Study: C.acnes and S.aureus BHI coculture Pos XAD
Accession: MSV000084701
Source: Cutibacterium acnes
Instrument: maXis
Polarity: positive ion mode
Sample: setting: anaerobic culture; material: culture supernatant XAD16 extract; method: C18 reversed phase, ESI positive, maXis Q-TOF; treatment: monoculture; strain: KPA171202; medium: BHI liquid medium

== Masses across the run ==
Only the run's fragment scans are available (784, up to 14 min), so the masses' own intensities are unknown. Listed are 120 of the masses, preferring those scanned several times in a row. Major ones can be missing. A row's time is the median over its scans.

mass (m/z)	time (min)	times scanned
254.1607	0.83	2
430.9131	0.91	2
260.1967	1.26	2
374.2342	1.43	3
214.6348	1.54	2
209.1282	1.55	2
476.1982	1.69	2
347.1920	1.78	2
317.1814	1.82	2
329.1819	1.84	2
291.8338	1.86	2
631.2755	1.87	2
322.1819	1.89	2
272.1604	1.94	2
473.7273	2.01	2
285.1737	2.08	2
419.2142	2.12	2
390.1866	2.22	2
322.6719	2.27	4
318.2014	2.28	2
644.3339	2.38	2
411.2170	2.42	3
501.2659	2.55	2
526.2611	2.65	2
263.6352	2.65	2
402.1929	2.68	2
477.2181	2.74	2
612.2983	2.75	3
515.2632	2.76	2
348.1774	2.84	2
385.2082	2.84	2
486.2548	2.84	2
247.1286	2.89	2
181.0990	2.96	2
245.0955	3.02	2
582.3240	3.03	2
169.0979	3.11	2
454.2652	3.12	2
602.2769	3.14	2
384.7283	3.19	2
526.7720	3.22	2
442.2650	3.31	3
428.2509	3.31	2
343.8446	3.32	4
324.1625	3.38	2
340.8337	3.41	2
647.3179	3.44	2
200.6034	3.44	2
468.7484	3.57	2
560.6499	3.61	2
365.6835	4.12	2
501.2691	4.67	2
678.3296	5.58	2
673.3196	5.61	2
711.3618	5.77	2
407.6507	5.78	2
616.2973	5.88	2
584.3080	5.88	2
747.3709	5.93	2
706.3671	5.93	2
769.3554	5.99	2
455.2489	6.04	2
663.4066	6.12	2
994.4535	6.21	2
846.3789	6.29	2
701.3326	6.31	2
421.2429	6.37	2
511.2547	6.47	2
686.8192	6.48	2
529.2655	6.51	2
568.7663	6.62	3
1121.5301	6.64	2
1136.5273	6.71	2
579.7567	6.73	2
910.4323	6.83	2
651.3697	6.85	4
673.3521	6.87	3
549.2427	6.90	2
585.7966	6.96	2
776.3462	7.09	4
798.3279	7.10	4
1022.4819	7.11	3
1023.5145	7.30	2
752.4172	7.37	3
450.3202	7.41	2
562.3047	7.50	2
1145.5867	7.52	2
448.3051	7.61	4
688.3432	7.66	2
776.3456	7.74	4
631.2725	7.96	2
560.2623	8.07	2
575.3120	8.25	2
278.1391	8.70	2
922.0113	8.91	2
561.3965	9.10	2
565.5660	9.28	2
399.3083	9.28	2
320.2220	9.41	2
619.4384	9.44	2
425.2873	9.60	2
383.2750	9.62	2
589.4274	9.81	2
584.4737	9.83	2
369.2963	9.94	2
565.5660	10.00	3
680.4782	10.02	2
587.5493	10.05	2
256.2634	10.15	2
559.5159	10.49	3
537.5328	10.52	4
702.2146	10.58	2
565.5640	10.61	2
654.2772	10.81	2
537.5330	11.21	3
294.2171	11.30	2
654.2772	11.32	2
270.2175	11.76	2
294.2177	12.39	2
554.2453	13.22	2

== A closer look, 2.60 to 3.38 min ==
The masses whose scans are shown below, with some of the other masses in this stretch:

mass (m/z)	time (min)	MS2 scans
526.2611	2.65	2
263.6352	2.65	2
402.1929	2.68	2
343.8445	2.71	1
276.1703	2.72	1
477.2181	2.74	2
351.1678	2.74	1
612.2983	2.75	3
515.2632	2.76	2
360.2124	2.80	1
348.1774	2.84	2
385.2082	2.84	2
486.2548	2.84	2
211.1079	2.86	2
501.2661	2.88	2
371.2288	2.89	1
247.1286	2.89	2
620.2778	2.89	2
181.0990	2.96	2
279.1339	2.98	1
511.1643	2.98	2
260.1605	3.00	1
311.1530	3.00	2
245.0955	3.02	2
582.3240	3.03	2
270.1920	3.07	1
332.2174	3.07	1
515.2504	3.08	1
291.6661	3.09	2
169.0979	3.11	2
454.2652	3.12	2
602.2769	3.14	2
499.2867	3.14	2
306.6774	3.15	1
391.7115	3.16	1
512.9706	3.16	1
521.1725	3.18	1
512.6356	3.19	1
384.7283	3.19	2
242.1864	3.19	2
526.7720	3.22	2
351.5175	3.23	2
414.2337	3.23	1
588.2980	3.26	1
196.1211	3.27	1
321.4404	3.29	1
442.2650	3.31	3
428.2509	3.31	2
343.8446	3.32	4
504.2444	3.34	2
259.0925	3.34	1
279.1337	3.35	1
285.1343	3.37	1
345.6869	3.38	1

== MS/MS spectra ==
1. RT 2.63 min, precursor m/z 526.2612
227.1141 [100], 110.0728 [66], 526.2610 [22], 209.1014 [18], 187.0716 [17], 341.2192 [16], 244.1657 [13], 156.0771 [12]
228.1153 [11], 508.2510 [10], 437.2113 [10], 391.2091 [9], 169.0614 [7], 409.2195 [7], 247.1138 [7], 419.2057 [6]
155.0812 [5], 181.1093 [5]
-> [M+H]+ of C22H35N7O8; a weak lead is CC(C)CC(NC(=O)CNC(=O)C(N)CCC(=O)O)C(=O)NC(Cc1cnc[nH]1)C(=O)NC(C)C(=O)O or something close to it. (p = 0.52). Class: Polypeptides.
Possible structures for C22H35N7O8 [M+H]+ (probability):
- CC(C)CC(NC(=O)CNC(=O)C(N)CCC(=O)O)C(=O)NC(Cc1cnc[nH]1)C(=O)NC(C)C(=O)O 0.24
- CCC(C)C(NC(=O)CNC(=O)C(N)CCC(=O)O)C(=O)NC(Cc1cnc[nH]1)C(=O)NC(C)C(=O)O (in silico) 0.03
- none of these 0.73
Peaks:
- 526.2610 precursor
- 508.2510 C22H34N7O7+ (H2O lost)
- 419.2057 C19H27N6O5+
- 409.2195 C18H29N6O5+
- 244.1657 C11H22N3O3+
- 187.0716 C7H11N2O4+
- 181.1093 C8H13N4O+
- 169.0614 C7H9N2O3+
- 156.0771 C6H10N3O2+
- 155.0812 C7H11N2O2+

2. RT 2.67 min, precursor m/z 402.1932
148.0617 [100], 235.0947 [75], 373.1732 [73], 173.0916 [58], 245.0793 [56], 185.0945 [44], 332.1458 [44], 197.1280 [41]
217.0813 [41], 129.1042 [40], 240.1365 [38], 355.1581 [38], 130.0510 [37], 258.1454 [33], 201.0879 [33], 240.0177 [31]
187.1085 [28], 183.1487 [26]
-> Low-mass fragments fit 130.0510 C5H8NO3+.

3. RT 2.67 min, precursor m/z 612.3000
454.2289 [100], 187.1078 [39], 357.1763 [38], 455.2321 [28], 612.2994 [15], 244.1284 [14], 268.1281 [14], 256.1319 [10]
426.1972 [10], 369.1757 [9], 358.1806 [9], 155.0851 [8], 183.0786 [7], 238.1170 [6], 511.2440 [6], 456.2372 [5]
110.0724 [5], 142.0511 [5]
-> Tentative composition C26H42N7O10+. (p = 0.68).
Peaks:
- 612.2994 precursor
- 511.2440 C23H35N4O9+
- 256.1319 C12H14N7+
- 244.1284 C8H16N6O3+•
- 187.1078 C8H15N2O3+
- 155.0851 C12H11+
- 142.0511 C6H8NO3+
- 110.0724 C5H8N3+

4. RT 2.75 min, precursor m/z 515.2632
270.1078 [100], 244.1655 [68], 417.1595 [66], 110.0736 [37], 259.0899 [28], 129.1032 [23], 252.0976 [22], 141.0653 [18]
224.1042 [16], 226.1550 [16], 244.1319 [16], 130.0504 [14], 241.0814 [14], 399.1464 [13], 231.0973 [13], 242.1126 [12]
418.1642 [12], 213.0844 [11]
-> Low-mass fragments fit 130.0504 C5H8NO3+, 129.1032 C6H13N2O+.

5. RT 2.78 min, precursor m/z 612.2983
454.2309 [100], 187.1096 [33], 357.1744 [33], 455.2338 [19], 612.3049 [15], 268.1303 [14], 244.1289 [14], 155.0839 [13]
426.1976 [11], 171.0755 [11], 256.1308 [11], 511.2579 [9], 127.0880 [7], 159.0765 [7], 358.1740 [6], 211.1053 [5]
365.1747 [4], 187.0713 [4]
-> Tentative composition C26H42N7O10+. (p = 0.68).
Peaks:
- 612.3049 precursor
- 454.2309 C20H32N5O7+
- 357.1744 C10H25N6O8+
- 211.1053 C5H15N4O5+
- 187.1096 C8H15N2O3+
- 187.0713 C7H11N2O4+
- 171.0755 C5H9N5O2+•
- 159.0765 C6H11N2O3+
- 127.0880 C6H11N2O+

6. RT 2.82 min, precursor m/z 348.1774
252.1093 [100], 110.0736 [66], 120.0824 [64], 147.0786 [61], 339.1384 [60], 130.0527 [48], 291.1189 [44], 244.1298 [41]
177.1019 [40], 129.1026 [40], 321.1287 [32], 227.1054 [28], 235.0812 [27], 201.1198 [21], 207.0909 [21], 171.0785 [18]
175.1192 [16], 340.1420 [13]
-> No annotation.

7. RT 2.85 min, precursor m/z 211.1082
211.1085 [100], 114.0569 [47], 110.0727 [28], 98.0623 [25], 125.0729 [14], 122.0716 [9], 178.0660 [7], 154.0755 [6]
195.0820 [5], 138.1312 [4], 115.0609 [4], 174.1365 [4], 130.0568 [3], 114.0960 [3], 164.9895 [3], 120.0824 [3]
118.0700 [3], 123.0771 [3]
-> Tentative composition C10H15N2O3+. This scan alone may not settle the call.

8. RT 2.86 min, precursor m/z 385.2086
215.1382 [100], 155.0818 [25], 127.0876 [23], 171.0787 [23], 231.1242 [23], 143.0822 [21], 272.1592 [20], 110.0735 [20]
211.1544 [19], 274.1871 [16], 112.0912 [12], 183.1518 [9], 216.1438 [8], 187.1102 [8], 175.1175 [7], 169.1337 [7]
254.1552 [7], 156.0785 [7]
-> Low-mass fragments fit 127.0876 C6H11N2O+.

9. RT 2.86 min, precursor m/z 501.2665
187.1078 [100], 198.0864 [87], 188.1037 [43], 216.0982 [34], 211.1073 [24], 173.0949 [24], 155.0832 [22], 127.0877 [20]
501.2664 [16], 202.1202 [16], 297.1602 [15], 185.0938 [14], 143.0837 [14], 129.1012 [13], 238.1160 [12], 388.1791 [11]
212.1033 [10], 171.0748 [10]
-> Tentative composition C21H37N6O8+. (p = 0.55).
Peaks:
- 501.2664 precursor
- 297.1602 C18H21N2O2+
- 238.1160 C6H16N5O5+
- 216.0982 C8H14N3O4+
- 212.1033 C9H14N3O3+
- 202.1202 C8H16N3O3+
- 188.1037 C7H14N3O3+
- 187.1078 C8H15N2O3+
- 185.0938 C8H13N2O3+
- 173.0949 C10H11N3+•
- 171.0748 C5H9N5O2+•
- 127.0877 C6H11N2O+

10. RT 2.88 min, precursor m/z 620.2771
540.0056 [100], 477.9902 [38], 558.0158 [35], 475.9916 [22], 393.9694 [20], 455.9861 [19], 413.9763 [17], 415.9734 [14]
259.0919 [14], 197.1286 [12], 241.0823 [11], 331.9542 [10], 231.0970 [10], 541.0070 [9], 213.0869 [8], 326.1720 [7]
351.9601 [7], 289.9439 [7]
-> The ion is C25H42N5O13+. This scan alone may not settle the call. Much of the strong signal is not assigned to this ion.

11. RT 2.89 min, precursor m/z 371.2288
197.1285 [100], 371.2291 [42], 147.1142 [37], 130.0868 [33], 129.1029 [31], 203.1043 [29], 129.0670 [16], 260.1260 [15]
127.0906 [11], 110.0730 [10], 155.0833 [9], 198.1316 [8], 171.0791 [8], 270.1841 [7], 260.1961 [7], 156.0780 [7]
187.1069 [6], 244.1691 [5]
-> C17H31N4O5+; most likely C17H30N4O5 as [M+H]+. No structure assigned. (p = 0.82).
Possible structures for C17H30N4O5 [M+H]+ (probability):
- Pyroglutamylisoleucyllysine, CCC(C)C(NC(=O)C1CCC(=O)N1)C(=O)NC(CCCCN)C(=O)O 0.11
- PyroGlu-Leu-Lys, CC(C)CC(NC(=O)C1CCC(=O)N1)C(=O)NC(CCCCN)C(=O)O 0.11
- none of these 0.78
Peaks:
- 371.2291 precursor
- 260.1260 C10H18N3O5+
- 203.1043 C8H15N2O4+
- 197.1285 C10H17N2O2+
- 156.0780 C6H10N3O2+
- 147.1142 C6H15N2O2+
- 130.0868 C6H12NO2+
- 129.1029 C6H13N2O+
- 129.0670 C5H9N2O2+

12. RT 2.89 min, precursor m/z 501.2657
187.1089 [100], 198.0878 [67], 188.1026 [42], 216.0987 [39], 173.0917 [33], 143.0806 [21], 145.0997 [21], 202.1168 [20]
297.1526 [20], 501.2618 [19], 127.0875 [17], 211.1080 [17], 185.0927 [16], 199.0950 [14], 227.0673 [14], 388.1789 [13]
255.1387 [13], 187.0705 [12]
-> Tentative composition C21H37N6O8+. (p = 0.55).
Peaks:
- 297.1526 C8H21N6O6+
- 255.1387 C17H19O2+
- 216.0987 C8H14N3O4+
- 211.1080 C10H15N2O3+
- 199.0950 C6H11N6O2+
- 198.0878 C8H12N3O3+
- 187.1089 C8H15N2O3+
- 187.0705 C5H9N5O3+•
- 185.0927 C8H13N2O3+
- 127.0875 C6H11N2O+

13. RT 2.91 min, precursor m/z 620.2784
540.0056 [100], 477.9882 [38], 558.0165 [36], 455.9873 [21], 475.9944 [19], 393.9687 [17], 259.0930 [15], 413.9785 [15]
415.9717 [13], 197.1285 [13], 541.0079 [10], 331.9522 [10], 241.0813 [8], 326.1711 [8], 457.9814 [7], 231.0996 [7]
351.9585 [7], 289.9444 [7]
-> The ion is C25H42N5O13+. This scan alone may not settle the call. Much of the strong signal is not assigned to this ion.

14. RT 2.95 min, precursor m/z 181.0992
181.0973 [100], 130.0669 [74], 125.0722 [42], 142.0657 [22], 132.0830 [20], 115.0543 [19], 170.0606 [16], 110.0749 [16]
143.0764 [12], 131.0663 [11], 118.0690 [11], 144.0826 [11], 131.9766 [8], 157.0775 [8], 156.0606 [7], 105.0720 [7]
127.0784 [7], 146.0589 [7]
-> Low-mass fragments fit 125.0722 C6H9N2O+, 115.0543 C9H7+.

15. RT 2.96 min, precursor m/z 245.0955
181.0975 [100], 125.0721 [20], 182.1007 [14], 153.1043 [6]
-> [M+H]+ of C10H16N2O3S; a weak lead is Cyclo(L-Pro-OMet), C[S+]([O-])CCC1NC(=O)C2CCCN2C1=O or something close to it. (p = 0.63). Class: Carboxylic acids and derivatives.
Peaks:
- 181.0975 C9H13N2O2+ (CH4OS lost)
- 125.0721 C6H9N2O+

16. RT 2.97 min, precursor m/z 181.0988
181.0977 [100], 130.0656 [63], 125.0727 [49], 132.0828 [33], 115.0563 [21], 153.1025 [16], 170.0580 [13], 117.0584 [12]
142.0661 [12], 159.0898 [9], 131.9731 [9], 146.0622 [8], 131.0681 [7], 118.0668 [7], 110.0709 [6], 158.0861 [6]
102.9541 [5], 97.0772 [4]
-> Neutral losses: H2O + NH3 to 146.0622. Low-mass fragments fit 97.0772 C5H9N2+.

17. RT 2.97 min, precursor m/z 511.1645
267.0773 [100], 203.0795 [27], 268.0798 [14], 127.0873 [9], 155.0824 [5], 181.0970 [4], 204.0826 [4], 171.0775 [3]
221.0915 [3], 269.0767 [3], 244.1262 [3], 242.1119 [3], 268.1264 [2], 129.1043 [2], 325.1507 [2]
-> Appears at about the same time as scan 15, and together they fit one molecule, C10H16N2O3S, as [M+H]+ there and [2M+Na]+ here. The ion is then C20H32N4NaO6S2+.
Peaks:
- 181.0970 C9H13N2O2+
- 155.0824 C7H11N2O2+
- 127.0873 C6H11N2O+

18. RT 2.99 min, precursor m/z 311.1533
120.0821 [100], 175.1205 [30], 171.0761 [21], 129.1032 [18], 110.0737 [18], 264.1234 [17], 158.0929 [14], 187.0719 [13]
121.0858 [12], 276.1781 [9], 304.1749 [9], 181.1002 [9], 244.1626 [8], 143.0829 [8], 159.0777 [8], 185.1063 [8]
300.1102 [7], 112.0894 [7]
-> Low-mass fragments fit 129.1032 C6H13N2O+, 120.0821 C8H10N+. Often a marker: 120.0821 (phenylalanine immonium); isomers are possible.

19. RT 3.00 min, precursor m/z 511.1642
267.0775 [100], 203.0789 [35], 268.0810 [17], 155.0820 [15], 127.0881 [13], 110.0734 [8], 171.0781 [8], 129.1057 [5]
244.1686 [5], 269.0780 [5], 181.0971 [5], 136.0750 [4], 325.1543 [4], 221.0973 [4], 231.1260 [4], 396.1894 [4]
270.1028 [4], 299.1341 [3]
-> Elutes with scan 15, and the two masses fit one molecule, C10H16N2O3S, as [M+H]+ there and [2M+Na]+ here. That would make the ion C20H32N4NaO6S2+.
Peaks:
- 244.1686 C14H23NNaO+
- 181.0971 C9H13N2O2+
- 155.0820 C7H11N2O2+
- 127.0881 C6H11N2O+

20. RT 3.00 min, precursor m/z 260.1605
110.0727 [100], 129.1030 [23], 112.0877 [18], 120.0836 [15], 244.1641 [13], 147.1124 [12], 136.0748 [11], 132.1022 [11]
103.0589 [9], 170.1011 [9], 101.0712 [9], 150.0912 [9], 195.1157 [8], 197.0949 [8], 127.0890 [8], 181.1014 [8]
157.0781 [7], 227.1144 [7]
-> Tentative composition C11H22N3O4+. This spectrum alone may not be enough to confirm it. (p = 0.54).
Peaks:
- 150.0912 C9H12NO+
- 147.1124 C6H15N2O2+
- 132.1022 C6H14NO2+
- 129.1030 C6H13N2O+
- 112.0877 C5H10N3+
- 101.0712 C4H9N2O+

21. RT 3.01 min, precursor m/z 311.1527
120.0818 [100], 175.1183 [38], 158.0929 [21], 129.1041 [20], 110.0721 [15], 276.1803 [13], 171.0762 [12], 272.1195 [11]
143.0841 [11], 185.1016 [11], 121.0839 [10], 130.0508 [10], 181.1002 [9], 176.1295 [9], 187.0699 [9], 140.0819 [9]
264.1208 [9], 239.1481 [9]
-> Low-mass fragments fit 140.0819 C6H10N3O+, 120.0818 C8H10N+. Often a marker: 120.0818 (phenylalanine immonium); isomers are possible.

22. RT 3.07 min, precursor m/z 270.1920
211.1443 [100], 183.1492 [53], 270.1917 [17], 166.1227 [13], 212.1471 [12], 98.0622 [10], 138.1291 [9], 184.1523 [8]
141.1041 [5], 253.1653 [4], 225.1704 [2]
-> [M+H]+ of C12H23N5O2; a weak lead is cyclo(L-Leu-Arg), CC(C)CC1NC(=O)C(CCCNC(=N)N)NC1=O or something close to it. (p = 0.51). Class: Carboxylic acids and derivatives.
Possible structures for C12H23N5O2 [M+H]+ (probability):
- cyclo(L-Leu-Arg), CC(C)CC1NC(=O)C(CCCNC(=N)N)NC1=O 0.36
- CCC(C)C1NC(=O)C(CCCNC(=N)N)NC1=O (in silico) 0.08
- none of these 0.56
Peaks:
- 270.1917 precursor
- 211.1443 C11H19N2O2+ (CH5N3 lost)
- 183.1492 C10H19N2O+ (C2H5N3O lost)
- 166.1227 C10H16NO+
- 138.1291 C9H16N+

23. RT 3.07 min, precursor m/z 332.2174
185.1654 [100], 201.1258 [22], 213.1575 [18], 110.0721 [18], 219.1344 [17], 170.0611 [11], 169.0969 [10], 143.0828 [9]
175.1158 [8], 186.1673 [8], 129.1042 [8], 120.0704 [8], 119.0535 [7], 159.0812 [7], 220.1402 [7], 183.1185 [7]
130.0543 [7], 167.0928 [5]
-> Tentative composition C15H30N3O5+. (p = 0.81).
Possible structures for C15H29N3O5 [M+H]+ (probability):
- Leu-Val-Thr, CC(C)CC(N)C(=O)NC(C(=O)NC(C(=O)O)C(C)O)C(C)C 0.19
- Ile-Val-Thr, CCC(C)C(N)C(=O)NC(C(=O)NC(C(=O)O)C(C)O)C(C)C 0.06
- Val-Ile-Thr, CCC(C)C(NC(=O)C(N)C(C)C)C(=O)NC(C(=O)O)C(C)O 0.05
- CCCC(NC(=O)C(N)CC(C)C)C(=O)NC(C(=O)O)C(C)O (in silico) 0.03
- Val-Leu-Thr, CC(C)CC(NC(=O)C(N)C(C)C)C(=O)NC(C(=O)O)C(C)O 0.03
- none of these 0.64
Peaks:
- 219.1344 C9H19N2O4+
- 201.1258 C12H15N3+•
- 185.1654 C10H21N2O+
- 183.1185 C14H15+
- 170.0611 C11H8NO+
- 169.0969 C8H13N2O2+
- 167.0928 C6H15O5+
- 159.0812 C11H11O+
- 143.0828 C6H11N2O2+
- 110.0721 C5H8N3+

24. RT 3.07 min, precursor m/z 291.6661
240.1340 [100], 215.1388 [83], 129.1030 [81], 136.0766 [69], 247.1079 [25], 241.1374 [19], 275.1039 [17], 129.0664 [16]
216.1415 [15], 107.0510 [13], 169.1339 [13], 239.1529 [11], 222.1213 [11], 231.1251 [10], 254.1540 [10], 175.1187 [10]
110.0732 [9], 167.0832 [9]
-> Unassigned.

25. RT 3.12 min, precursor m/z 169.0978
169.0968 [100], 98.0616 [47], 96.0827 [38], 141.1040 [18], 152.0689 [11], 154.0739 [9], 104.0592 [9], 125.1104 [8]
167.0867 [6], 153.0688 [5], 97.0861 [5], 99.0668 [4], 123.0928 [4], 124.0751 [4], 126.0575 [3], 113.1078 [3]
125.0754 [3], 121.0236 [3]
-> The ion is C8H13N2O2+. This scan alone may not settle the call.

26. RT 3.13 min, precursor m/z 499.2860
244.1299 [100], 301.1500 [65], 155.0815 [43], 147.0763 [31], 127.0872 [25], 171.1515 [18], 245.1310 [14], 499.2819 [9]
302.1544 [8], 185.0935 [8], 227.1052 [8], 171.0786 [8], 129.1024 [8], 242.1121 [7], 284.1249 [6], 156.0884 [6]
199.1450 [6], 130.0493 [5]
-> C22H39N6O7+; most likely C22H38N6O7 as [M+H]+. No structure assigned. (p = 0.85). Class: Polypeptides.
Possible structures for C22H38N6O7 [M+H]+ (probability):
- CC(C)C(N)C(=O)NC(C(=O)NCC(=O)N1CCCC1C(=O)NC(CCC(N)=O)C(=O)O)C(C)C (in silico) 0.17
- none of these 0.83
Peaks:
- 301.1500 C12H21N4O5+
- 284.1249 C12H18N3O5+
- 244.1299 C10H18N3O4+
- 227.1052 C11H11N6+
- 199.1450 C10H19N2O2+
- 185.0935 C8H13N2O3+
- 156.0884 C5H10N5O+
- 155.0815 C7H11N2O2+
- 147.0763 C5H11N2O3+
- 129.1024 C6H13N2O+
- 127.0872 C6H11N2O+

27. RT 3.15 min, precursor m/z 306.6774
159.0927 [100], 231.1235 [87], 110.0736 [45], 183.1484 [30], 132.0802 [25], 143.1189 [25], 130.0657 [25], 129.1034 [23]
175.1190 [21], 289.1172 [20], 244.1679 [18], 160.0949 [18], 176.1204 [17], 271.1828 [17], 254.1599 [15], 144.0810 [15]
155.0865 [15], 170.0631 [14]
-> Not annotated.

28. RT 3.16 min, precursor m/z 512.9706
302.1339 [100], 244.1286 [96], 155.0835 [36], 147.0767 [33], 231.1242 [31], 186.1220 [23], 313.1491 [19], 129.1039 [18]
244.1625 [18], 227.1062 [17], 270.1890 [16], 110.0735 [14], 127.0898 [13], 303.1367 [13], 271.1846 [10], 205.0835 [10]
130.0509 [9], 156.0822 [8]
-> Low-mass fragments fit 156.0822 C11H10N+, 147.0767 C5H11N2O3+, 130.0509 C5H8NO3+.

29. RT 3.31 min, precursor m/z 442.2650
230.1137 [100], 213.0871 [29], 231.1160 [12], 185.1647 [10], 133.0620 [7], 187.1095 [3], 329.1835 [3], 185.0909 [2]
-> C20H36N5O6+; most likely C20H35N5O6 as [M+H]+. No structure assigned. (p = 0.99).
Possible structures for C20H35N5O6 [M+H]+ (probability):
- CCC(C)C(N)C(=O)NC(C(=O)N1CCCC1C(=O)NC(CC(N)=O)C(=O)O)C(C)C (in silico) 0.10
- CC(C)CC(N)C(=O)NC(C(=O)N1CCCC1C(=O)NC(CC(N)=O)C(=O)O)C(C)C (in silico) 0.07
- none of these 0.83
Peaks:
- 230.1137 C9H16N3O4+
- 213.0871 C9H13N2O4+
- 185.1647 C10H21N2O+
- 133.0620 C4H9N2O3+

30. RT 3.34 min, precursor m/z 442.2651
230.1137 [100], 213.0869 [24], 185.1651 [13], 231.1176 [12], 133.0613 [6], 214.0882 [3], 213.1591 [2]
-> C20H36N5O6+; most likely C20H35N5O6 as [M+H]+. No structure assigned. (p = 1.00).
Possible structures for C20H35N5O6 [M+H]+ (probability):
- CCC(C)C(N)C(=O)NC(C(=O)N1CCCC1C(=O)NC(CC(N)=O)C(=O)O)C(C)C (in silico) 0.10
- CC(C)CC(N)C(=O)NC(C(=O)N1CCCC1C(=O)NC(CC(N)=O)C(=O)O)C(C)C (in silico) 0.07
- none of these 0.83
Peaks:
- 230.1137 C9H16N3O4+
- 213.0869 C9H13N2O4+
- 185.1651 C10H21N2O+
- 133.0613 C4H9N2O3+

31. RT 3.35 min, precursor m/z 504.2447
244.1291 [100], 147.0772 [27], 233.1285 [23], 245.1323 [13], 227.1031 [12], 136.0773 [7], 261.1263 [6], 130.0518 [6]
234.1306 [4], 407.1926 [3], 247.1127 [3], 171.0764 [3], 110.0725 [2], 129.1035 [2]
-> C24H34N5O7+; most likely C24H33N5O7 as [M+H]+. No structure assigned. (p = 1.00). Class: Polypeptides.
Possible structures for C24H33N5O7 [M+H]+ (probability):
- NC(=O)CCC(NC(=O)C1CCCN1C(=O)C(Cc1ccc(O)cc1)NC(=O)C1CCCN1)C(=O)O (in silico) 0.21
- none of these 0.79
Peaks:
- 244.1291 C10H18N3O4+
- 233.1285 C13H17N2O2+
- 227.1031 C10H15N2O4+
- 147.0772 C5H11N2O3+

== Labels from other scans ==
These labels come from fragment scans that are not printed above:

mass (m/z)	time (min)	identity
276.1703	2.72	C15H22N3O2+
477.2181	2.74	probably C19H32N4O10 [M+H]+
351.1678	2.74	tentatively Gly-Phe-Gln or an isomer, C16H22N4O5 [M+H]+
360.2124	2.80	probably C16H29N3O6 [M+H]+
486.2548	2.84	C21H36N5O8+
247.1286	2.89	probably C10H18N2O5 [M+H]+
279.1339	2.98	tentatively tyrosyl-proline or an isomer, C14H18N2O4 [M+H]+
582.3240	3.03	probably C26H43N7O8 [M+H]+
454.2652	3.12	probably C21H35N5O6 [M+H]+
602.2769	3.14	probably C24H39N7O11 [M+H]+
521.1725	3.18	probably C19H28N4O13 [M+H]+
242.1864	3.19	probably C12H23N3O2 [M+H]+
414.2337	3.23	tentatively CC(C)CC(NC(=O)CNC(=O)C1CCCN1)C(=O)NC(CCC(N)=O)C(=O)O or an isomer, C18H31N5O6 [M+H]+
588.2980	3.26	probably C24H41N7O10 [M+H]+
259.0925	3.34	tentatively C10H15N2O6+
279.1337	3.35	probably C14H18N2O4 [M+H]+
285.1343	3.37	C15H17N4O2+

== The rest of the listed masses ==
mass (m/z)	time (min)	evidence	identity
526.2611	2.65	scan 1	tentatively CC(C)CC(NC(=O)CNC(=O)C(N)CCC(=O)O)C(=O)NC(Cc1cnc[nH]1)C(=O)NC(C)C(=O)O or an isomer, C22H35N7O8 [M+H]+
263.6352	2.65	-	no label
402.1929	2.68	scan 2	no label
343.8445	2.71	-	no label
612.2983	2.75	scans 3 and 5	tentatively C26H42N7O10+
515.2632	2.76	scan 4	no label
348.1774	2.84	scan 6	no label
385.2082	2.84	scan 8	no label
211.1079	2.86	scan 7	tentatively C10H15N2O3+
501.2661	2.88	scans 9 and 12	tentatively C21H37N6O8+
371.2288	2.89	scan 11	probably C17H30N4O5 [M+H]+
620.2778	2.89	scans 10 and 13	probably C25H42N5O13+ (the spectrum may be mixed)
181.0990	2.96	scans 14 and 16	no label
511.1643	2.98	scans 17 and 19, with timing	probably [2M+Na]+ of the molecule that gives 245.0955 (tentatively Cyclo(L-Pro-OMet) or an isomer)
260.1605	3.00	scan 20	tentatively C11H22N3O4+
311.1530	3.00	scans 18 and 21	no label
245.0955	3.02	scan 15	tentatively Cyclo(L-Pro-OMet) or an isomer, C10H16N2O3S [M+H]+
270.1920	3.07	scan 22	tentatively cyclo(L-Leu-Arg) or an isomer, C12H23N5O2 [M+H]+
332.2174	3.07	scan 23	tentatively C15H30N3O5+
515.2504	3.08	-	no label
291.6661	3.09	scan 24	no label
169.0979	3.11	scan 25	probably C8H13N2O2+
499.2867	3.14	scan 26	probably C22H38N6O7 [M+H]+
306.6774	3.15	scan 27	no label
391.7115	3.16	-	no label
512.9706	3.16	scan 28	no label
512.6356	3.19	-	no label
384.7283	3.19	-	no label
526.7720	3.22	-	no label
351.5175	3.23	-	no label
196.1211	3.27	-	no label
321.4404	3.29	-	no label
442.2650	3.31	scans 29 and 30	probably C20H35N5O6 [M+H]+
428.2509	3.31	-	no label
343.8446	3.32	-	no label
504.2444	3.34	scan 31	probably C24H33N5O7 [M+H]+
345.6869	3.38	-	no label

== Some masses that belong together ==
- At 3.02 min, 2 masses probably come from one molecule, tentatively Cyclo(L-Pro-OMet) or an isomer (C10H16N2O3S): 245.0955 [M+H]+ and 511.1643 [2M+Na]+.